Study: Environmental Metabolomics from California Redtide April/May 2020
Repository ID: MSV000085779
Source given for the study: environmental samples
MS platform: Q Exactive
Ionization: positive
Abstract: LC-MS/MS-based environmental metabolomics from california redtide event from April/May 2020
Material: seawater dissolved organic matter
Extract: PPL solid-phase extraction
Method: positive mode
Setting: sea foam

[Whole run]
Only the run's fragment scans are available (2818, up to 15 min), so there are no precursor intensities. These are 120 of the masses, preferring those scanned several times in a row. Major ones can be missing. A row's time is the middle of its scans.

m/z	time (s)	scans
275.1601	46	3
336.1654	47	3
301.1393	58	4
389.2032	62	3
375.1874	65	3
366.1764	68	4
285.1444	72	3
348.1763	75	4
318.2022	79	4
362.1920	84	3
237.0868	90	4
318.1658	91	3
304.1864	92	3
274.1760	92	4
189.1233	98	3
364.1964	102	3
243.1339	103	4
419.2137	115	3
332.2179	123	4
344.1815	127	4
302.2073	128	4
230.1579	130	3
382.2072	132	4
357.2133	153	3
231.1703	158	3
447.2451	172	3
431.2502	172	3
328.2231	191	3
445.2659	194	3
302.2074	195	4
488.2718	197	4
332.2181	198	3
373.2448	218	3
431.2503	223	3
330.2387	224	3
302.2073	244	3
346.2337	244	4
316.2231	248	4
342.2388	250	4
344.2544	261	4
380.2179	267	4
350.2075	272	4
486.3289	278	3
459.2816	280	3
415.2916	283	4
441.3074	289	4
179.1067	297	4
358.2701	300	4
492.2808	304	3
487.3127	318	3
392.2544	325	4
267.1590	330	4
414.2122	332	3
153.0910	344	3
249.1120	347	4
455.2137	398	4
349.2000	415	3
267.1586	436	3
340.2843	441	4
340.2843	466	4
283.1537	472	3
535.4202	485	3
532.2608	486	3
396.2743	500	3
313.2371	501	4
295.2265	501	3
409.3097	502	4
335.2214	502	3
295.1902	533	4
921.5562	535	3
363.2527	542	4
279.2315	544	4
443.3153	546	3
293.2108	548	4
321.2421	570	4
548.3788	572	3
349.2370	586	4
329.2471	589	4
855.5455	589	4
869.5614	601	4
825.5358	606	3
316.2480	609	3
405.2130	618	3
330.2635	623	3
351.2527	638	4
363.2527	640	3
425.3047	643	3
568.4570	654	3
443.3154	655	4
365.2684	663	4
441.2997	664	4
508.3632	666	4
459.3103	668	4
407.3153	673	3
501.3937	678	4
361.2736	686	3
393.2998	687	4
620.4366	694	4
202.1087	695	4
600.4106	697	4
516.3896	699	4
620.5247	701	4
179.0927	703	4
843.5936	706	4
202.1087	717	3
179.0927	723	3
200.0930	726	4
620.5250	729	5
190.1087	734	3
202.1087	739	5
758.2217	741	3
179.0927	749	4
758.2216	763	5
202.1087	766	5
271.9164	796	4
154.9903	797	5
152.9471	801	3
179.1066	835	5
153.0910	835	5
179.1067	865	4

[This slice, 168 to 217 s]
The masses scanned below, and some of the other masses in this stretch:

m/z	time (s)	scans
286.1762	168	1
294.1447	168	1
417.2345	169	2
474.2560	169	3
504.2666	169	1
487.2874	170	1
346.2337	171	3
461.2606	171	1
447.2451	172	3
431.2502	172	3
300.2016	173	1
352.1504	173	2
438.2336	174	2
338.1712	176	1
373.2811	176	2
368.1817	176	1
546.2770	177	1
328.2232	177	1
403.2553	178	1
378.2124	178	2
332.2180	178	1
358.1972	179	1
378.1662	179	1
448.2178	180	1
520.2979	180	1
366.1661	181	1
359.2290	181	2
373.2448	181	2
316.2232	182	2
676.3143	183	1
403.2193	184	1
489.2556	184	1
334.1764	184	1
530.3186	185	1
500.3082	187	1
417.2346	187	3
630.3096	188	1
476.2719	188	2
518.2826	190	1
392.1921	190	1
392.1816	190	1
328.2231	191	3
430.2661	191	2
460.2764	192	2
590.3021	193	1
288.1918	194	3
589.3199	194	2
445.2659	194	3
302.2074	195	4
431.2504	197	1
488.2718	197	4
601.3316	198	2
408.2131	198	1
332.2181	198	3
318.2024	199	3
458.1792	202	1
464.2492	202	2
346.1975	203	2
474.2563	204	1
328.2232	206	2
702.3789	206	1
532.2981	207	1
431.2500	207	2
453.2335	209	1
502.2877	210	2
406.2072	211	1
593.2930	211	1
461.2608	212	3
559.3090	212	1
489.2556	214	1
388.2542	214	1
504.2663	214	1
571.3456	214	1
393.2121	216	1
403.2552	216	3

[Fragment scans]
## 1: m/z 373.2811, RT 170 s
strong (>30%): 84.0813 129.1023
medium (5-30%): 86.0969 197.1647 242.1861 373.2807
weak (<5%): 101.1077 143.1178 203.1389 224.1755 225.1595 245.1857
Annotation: Fragment formulas: 242.1861 C12H24N3O2+, 197.1647 C11H21N2O+, 129.1023 C6H13N2O+, 101.1077 C5H13N2+, 86.0969 C5H12N+, 84.0813 C5H10N+. [M+H]+ of C18H36N4O4; a weak lead is Leu-Lys-Leu, CC(C)CC(N)C(=O)NC(CCCCN)C(=O)NC(CC(C)C)C(=O)O or something close to it. (p = 0.52)

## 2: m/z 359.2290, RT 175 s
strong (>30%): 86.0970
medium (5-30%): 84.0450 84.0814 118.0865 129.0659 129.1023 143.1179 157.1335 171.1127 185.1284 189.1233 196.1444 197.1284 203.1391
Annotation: Assigned ions: 196.1444 C10H18N3O+, 129.1023 C6H13N2O+, 86.0970 C5H12N+. Likely formula C16H30N4O5 ([M+H]+, ion C16H31N4O5+). (p = 0.86)

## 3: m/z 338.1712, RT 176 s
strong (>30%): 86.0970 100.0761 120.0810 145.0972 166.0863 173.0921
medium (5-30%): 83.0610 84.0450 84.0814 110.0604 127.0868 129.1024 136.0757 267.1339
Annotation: Peaks explained: 173.0921 C7H13N2O3+, 166.0863 C9H12NO2+, 120.0810 C8H10N+, 100.0761 C5H10NO+. [M+H]+ of C16H23N3O5; a weak lead is Ala-Thr-Phe, CC(N)C(=O)NC(C(=O)NC(Cc1ccccc1)C(=O)O)C(C)O or something close to it. (p = 0.62)

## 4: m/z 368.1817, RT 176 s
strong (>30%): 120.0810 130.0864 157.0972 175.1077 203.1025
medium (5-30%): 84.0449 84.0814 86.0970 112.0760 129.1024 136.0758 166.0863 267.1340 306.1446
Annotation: [M+H]+ of C17H25N3O6; a weak lead is Thr-Thr-Phe, CC(O)C(N)C(=O)NC(C(=O)NC(Cc1ccccc1)C(=O)O)C(C)O or something close to it. (p = 0.65)

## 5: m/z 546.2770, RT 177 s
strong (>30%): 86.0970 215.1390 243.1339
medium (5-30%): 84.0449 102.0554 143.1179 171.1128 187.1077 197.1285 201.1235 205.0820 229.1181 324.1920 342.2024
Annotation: Likely formula C23H39N5O10 ([M+H]+, ion C23H40N5O10+). (p = 1.00)

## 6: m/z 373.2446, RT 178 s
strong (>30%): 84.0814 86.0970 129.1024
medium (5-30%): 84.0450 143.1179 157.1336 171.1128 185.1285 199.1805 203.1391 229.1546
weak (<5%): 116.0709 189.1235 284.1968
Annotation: Fragment formulas: 129.1024 C6H13N2O+, 86.0970 C5H12N+. Likely formula C17H32N4O5 ([M+H]+, ion C17H33N4O5+). (p = 0.88)

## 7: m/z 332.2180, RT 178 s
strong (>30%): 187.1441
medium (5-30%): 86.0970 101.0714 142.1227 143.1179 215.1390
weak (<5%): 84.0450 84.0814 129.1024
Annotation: Fragments: 215.1390 C10H19N2O3+, 187.1441 C9H19N2O2+, 101.0714 C4H9N2O+, 86.0970 C5H12N+. Likely formula C15H29N3O5 ([M+H]+, ion C15H30N3O5+). (p = 0.99).
Possible structures for C15H29N3O5 [M+H]+ (probability):
- 0.16 Thr-Leu-Val, CC(C)CC(NC(=O)C(N)C(C)O)C(=O)NC(C(=O)O)C(C)C
- 0.11 Thr-Ile-Val, CCC(C)C(NC(=O)C(N)C(C)O)C(=O)NC(C(=O)O)C(C)C
- 0.73 something else

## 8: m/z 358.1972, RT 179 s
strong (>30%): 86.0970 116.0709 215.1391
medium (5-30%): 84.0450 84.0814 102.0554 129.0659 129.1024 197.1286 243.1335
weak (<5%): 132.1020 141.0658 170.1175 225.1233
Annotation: [M+H]+ of C16H27N3O6; a weak lead is Glu-Leu-Pro, CC(C)CC(NC(=O)C(N)CCC(=O)O)C(=O)N1CCCC1C(=O)O or something close to it. (p = 0.51).
Possible structures for C16H27N3O6 [M+H]+ (probability):
- 0.27 Glu-Leu-Pro, CC(C)CC(NC(=O)C(N)CCC(=O)O)C(=O)N1CCCC1C(=O)O
- 0.12 Glu-Ile-Pro, CCC(C)C(NC(=O)C(N)CCC(=O)O)C(=O)N1CCCC1C(=O)O
- 0.61 something else

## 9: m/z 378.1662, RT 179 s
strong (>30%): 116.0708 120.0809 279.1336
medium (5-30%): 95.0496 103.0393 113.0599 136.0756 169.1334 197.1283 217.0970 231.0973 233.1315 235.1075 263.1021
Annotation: Fragment formulas: 120.0809 C8H10N+, 116.0708 C5H10NO2+. [M+H]+ of C18H23N3O6; a weak lead is Phe-Asp-Pro, NC(Cc1ccccc1)C(=O)NC(CC(=O)O)C(=O)N1CCCC1C(=O)O or something close to it. (p = 0.60) Class: Carboxylic acids and derivatives.

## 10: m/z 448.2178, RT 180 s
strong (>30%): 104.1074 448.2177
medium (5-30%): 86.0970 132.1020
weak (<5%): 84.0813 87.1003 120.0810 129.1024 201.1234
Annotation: Small ions: 132.1020 C6H14NO2+, 104.1074 C5H14NO+, 86.0970 C5H12N+. Commonly read as 104.1074 (choline), though other structures fit. Formula: undetermined. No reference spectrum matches.

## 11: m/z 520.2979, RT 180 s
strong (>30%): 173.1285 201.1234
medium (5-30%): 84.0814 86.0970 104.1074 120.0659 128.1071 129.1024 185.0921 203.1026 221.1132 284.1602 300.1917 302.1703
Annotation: [M+H]+ of C22H41N5O9; a weak lead is CCC(C)C(NC(=O)C(NC(=O)C(N)C(C)O)C(C)C)C(=O)NC(CO)C(=O)NC(C(=O)O)C(C)O or something close to it. (p = 0.50) Class: Carboxylic acids and derivatives.

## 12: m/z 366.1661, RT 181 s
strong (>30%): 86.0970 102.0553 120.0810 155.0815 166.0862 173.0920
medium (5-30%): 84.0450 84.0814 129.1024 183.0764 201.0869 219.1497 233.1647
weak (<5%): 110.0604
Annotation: [M+H]+ of C17H23N3O6; a weak lead is Glu-Ala-Phe, CC(NC(=O)C(N)CCC(=O)O)C(=O)NC(Cc1ccccc1)C(=O)O or something close to it. (p = 0.53).
Possible structures for C17H23N3O6 [M+H]+ (probability):
- 0.19 Glu-Ala-Phe, CC(NC(=O)C(N)CCC(=O)O)C(=O)NC(Cc1ccccc1)C(=O)O
- 0.09 Ala-Glu-Phe, CC(N)C(=O)NC(CCC(=O)O)C(=O)NC(Cc1ccccc1)C(=O)O
- 0.72 something else

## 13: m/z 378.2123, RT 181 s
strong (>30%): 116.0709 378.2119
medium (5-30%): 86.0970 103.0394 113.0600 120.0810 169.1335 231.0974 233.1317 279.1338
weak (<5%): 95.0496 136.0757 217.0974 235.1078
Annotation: Best ion formula, uncertain: C17H32NO8+. The call may need more than this one scan. (p = 0.67)

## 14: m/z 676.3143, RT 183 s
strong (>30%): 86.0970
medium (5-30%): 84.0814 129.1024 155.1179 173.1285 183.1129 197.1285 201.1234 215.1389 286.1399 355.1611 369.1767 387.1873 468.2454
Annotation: Small ions: 173.1285 C8H17N2O2+, 155.1179 C8H15N2O+, 129.1024 C6H13N2O+, 86.0970 C5H12N+, 84.0814 C5H10N+. Commonly read as 86.0970 (leucine or isoleucine immonium), though other structures fit. Formula: undetermined. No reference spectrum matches.

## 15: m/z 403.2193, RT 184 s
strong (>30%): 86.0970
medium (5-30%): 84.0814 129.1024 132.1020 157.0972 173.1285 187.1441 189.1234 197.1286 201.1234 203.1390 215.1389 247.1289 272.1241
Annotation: Assigned product ions: 247.1289 C10H19N2O5+, 201.1234 C9H17N2O3+, 132.1020 C6H14NO2+, 86.0970 C5H12N+. Likely formula C17H30N4O7 ([M+H]+, ion C17H31N4O7+). (p = 0.79)

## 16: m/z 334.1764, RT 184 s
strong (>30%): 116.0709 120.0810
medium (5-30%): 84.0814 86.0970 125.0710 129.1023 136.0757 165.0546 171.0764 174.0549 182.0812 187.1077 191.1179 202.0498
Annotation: Best ion formula, uncertain: C17H24N3O4+. May be an in-source fragment. (p = 0.63)

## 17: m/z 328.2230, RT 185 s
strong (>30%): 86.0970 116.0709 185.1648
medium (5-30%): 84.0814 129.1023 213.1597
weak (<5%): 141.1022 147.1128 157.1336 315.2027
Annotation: Assigned product ions: 213.1597 C11H21N2O2+, 185.1648 C10H21N2O+, 129.1023 C6H13N2O+, 116.0709 C5H10NO2+, 86.0970 C5H12N+, 84.0814 C5H10N+. Likely formula C16H29N3O4 ([M+H]+, ion C16H30N3O4+). (p = 0.96).
Possible structures for C16H29N3O4 [M+H]+ (probability):
- 0.10 Ile-Val-Pro, CCC(C)C(N)C(=O)NC(C(=O)N1CCCC1C(=O)O)C(C)C
- 0.08 Val-Ile-Pro, CCC(C)C(NC(=O)C(N)C(C)C)C(=O)N1CCCC1C(=O)O
- 0.06 Leu-Val-Pro, CC(C)CC(N)C(=O)NC(C(=O)N1CCCC1C(=O)O)C(C)C
- 0.04 Val-Leu-Pro, CC(C)CC(NC(=O)C(N)C(C)C)C(=O)N1CCCC1C(=O)O
- 0.72 something else

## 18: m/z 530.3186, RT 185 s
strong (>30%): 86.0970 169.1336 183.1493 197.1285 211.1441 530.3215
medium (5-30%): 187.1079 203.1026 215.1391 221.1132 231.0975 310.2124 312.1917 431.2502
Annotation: Best ion formula, uncertain: C24H44N5O8+. The call may need more than this one scan. (p = 0.58)

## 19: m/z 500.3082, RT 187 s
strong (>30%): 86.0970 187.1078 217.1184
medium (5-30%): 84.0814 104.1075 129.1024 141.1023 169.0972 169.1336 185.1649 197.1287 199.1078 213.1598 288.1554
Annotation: Small ions: 169.1336 C9H17N2O+, 169.0972 C8H13N2O2+, 141.1023 C7H13N2O+, 104.1075 C5H14NO+, 86.0970 C5H12N+. Commonly read as 86.0970 (leucine or isoleucine immonium), though other structures fit. Formula: undetermined. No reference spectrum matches.

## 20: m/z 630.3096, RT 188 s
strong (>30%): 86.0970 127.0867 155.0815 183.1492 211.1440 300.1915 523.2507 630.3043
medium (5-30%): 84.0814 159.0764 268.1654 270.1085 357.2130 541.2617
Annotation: Small ions: 159.0764 C6H11N2O3+, 155.0815 C7H11N2O2+, 127.0867 C6H11N2O+, 86.0970 C5H12N+, 84.0814 C5H10N+. Commonly read as 86.0970 (leucine or isoleucine immonium), 84.0814 (lysine or pipecolate immonium), though other structures fit. Formula: undetermined. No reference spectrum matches.

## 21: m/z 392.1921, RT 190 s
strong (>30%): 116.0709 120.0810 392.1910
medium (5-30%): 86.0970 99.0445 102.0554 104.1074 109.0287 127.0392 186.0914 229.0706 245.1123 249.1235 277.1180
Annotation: Small ions: 127.0392 C6H7O3+, 120.0810 C8H10N+, 116.0709 C5H10NO2+, 104.1074 C5H14NO+, 99.0445 C5H7O2+. Commonly read as 120.0810 (phenylalanine immonium), 104.1074 (choline), though other structures fit. Formula: undetermined. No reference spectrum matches.

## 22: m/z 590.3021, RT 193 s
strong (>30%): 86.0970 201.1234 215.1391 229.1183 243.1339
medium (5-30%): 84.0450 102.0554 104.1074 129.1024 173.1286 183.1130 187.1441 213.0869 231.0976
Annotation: Fragments: 243.1339 C11H19N2O4+, 215.1391 C10H19N2O3+, 201.1234 C9H17N2O3+, 86.0970 C5H12N+. Best ion formula, uncertain: C25H44N5O11+. (p = 0.58)

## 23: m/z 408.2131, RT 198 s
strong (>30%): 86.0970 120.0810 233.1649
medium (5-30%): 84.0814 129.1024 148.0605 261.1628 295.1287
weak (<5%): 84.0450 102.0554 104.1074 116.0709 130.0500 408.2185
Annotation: Likely formula C20H29N3O6 ([M+H]+, ion C20H30N3O6+). (p = 1.00). Class: Polypeptides.
Possible structures for C20H29N3O6 [M+H]+ (probability):
- 0.28 Leu-Phe-Glu, CC(C)CC(N)C(=O)NC(Cc1ccccc1)C(=O)NC(CCC(=O)O)C(=O)O
- 0.17 Ile-Phe-Glu, CCC(C)C(N)C(=O)NC(Cc1ccccc1)C(=O)NC(CCC(=O)O)C(=O)O
- 0.55 something else

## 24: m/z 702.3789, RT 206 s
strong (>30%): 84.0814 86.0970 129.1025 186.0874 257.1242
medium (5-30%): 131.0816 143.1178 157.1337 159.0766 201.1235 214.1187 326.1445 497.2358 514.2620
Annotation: Best ion formula, uncertain: C29H52N9O11+. The call may need more than this one scan. (p = 0.51)

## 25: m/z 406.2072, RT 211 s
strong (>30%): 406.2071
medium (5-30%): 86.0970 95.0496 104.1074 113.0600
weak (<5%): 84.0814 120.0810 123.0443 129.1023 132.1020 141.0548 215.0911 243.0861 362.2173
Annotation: Mass differences fit CO2 to 362.2173. Small ions: 113.0600 C6H9O2+, 104.1074 C5H14NO+, 95.0496 C6H7O+, 86.0970 C5H12N+. Commonly read as 104.1074 (choline), 86.0970 (leucine or isoleucine immonium), though other structures fit. Tentative formulas, best first: C18H32NO9+ 0.80. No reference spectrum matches.

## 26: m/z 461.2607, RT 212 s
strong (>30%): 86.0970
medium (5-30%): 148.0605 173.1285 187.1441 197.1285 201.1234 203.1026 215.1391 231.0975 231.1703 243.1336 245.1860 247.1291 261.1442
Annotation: Assigned product ions: 231.0975 C9H15N2O5+, 215.1391 C10H19N2O3+, 201.1234 C9H17N2O3+, 187.1441 C9H19N2O2+, 173.1285 C8H17N2O2+, 86.0970 C5H12N+. Likely formula C20H36N4O8 ([M+H]+, ion C20H37N4O8+). (p = 0.98)

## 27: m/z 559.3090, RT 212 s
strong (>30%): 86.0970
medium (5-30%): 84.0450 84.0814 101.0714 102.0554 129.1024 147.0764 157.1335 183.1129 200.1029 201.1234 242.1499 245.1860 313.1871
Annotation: Composition C24H43N6O9+; not identified further. This ion alone may not settle the call. (p = 0.93)

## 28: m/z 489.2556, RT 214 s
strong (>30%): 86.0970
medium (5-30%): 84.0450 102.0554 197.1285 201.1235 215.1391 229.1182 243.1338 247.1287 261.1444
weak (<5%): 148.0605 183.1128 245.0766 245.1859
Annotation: Composition C21H37N4O9+; not identified further. (p = 1.00) Class: Polypeptides.

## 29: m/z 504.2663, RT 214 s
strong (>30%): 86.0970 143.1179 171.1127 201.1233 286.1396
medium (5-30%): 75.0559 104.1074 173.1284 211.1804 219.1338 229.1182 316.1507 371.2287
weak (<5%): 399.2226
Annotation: Assigned product ions: 286.1396 C12H20N3O5+, 201.1233 C9H17N2O3+, 143.1179 C7H15N2O+, 86.0970 C5H12N+. Likely formula C21H37N5O9 ([M+H]+, ion C21H38N5O9+). (p = 0.98)

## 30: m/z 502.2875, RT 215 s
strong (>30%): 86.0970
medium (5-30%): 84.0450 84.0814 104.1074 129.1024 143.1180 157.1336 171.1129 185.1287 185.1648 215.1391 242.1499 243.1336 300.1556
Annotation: Fragments: 171.1129 C8H15N2O2+, 143.1180 C7H15N2O+, 86.0970 C5H12N+. Likely formula C22H39N5O8 ([M+H]+, ion C22H40N5O8+). (p = 0.91)

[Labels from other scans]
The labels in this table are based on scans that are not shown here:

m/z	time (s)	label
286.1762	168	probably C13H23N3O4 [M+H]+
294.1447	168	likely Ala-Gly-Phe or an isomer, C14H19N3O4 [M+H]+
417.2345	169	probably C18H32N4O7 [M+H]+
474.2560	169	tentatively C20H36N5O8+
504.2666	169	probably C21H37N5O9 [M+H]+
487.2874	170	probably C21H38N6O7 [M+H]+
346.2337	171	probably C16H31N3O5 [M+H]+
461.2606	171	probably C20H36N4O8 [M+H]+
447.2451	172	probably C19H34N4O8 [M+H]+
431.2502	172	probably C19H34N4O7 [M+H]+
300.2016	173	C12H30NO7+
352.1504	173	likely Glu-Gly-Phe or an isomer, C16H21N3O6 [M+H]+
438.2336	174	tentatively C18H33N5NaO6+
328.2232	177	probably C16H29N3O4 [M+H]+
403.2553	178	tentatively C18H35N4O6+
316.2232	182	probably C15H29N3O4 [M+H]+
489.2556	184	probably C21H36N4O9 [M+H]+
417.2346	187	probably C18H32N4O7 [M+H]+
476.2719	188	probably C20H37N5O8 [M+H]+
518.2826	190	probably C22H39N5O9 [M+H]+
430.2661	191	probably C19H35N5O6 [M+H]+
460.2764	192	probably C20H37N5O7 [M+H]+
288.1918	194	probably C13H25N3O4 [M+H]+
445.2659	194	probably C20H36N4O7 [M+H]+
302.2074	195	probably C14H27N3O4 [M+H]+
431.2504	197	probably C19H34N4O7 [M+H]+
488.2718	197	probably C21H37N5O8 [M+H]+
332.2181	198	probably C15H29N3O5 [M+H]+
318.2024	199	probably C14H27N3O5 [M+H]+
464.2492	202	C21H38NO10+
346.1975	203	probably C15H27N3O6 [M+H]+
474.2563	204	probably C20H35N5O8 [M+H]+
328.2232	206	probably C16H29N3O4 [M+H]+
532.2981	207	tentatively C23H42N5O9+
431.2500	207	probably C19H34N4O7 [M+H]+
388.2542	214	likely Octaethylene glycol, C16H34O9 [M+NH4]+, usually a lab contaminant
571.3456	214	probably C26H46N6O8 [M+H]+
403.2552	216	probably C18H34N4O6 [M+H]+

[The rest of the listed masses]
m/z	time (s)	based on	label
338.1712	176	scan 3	tentatively Ala-Thr-Phe or an isomer, C16H23N3O5 [M+H]+
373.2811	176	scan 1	tentatively Leu-Lys-Leu or an isomer, C18H36N4O4 [M+H]+
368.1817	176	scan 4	tentatively Thr-Thr-Phe or an isomer, C17H25N3O6 [M+H]+
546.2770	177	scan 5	probably C23H39N5O10 [M+H]+
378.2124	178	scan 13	tentatively C17H32NO8+
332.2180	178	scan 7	probably C15H29N3O5 [M+H]+
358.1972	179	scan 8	tentatively Glu-Leu-Pro or an isomer, C16H27N3O6 [M+H]+
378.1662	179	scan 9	tentatively Phe-Asp-Pro or an isomer, C18H23N3O6 [M+H]+
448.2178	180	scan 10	unknown
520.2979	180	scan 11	tentatively CCC(C)C(NC(=O)C(NC(=O)C(N)C(C)O)C(C)C)C(=O)NC(CO)C(=O)NC(C(=O)O)C(C)O or an isomer, C22H41N5O9 [M+H]+
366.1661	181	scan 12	tentatively Glu-Ala-Phe or an isomer, C17H23N3O6 [M+H]+
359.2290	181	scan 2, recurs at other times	probably C16H30N4O5 [M+H]+ (perhaps background, or a peak's tail)
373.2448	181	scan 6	probably C17H32N4O5 [M+H]+
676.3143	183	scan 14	unknown
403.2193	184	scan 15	probably C17H30N4O7 [M+H]+
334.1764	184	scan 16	tentatively C17H24N3O4+
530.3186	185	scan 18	tentatively C24H44N5O8+
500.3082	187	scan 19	unknown
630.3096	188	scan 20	unknown
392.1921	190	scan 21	unknown
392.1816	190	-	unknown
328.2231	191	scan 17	probably C16H29N3O4 [M+H]+
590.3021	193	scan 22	tentatively C25H44N5O11+
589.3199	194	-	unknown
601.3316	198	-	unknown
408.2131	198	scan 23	probably C20H29N3O6 [M+H]+
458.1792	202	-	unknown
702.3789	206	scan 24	tentatively C29H52N9O11+
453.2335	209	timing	probably [M+Na]+ of the molecule that gives 431.2500 (C19H34N4O7)
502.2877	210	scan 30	probably C22H39N5O8 [M+H]+
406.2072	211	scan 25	unknown
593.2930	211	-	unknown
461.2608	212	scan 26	probably C20H36N4O8 [M+H]+
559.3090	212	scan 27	probably C24H43N6O9+
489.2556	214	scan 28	C21H37N4O9+
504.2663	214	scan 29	probably C21H37N5O9 [M+H]+
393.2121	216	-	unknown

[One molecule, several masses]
- At 207 s, 2 masses probably come from one molecule, C19H34N4O7: 431.2500 [M+H]+ and 453.2335 [M+Na]+.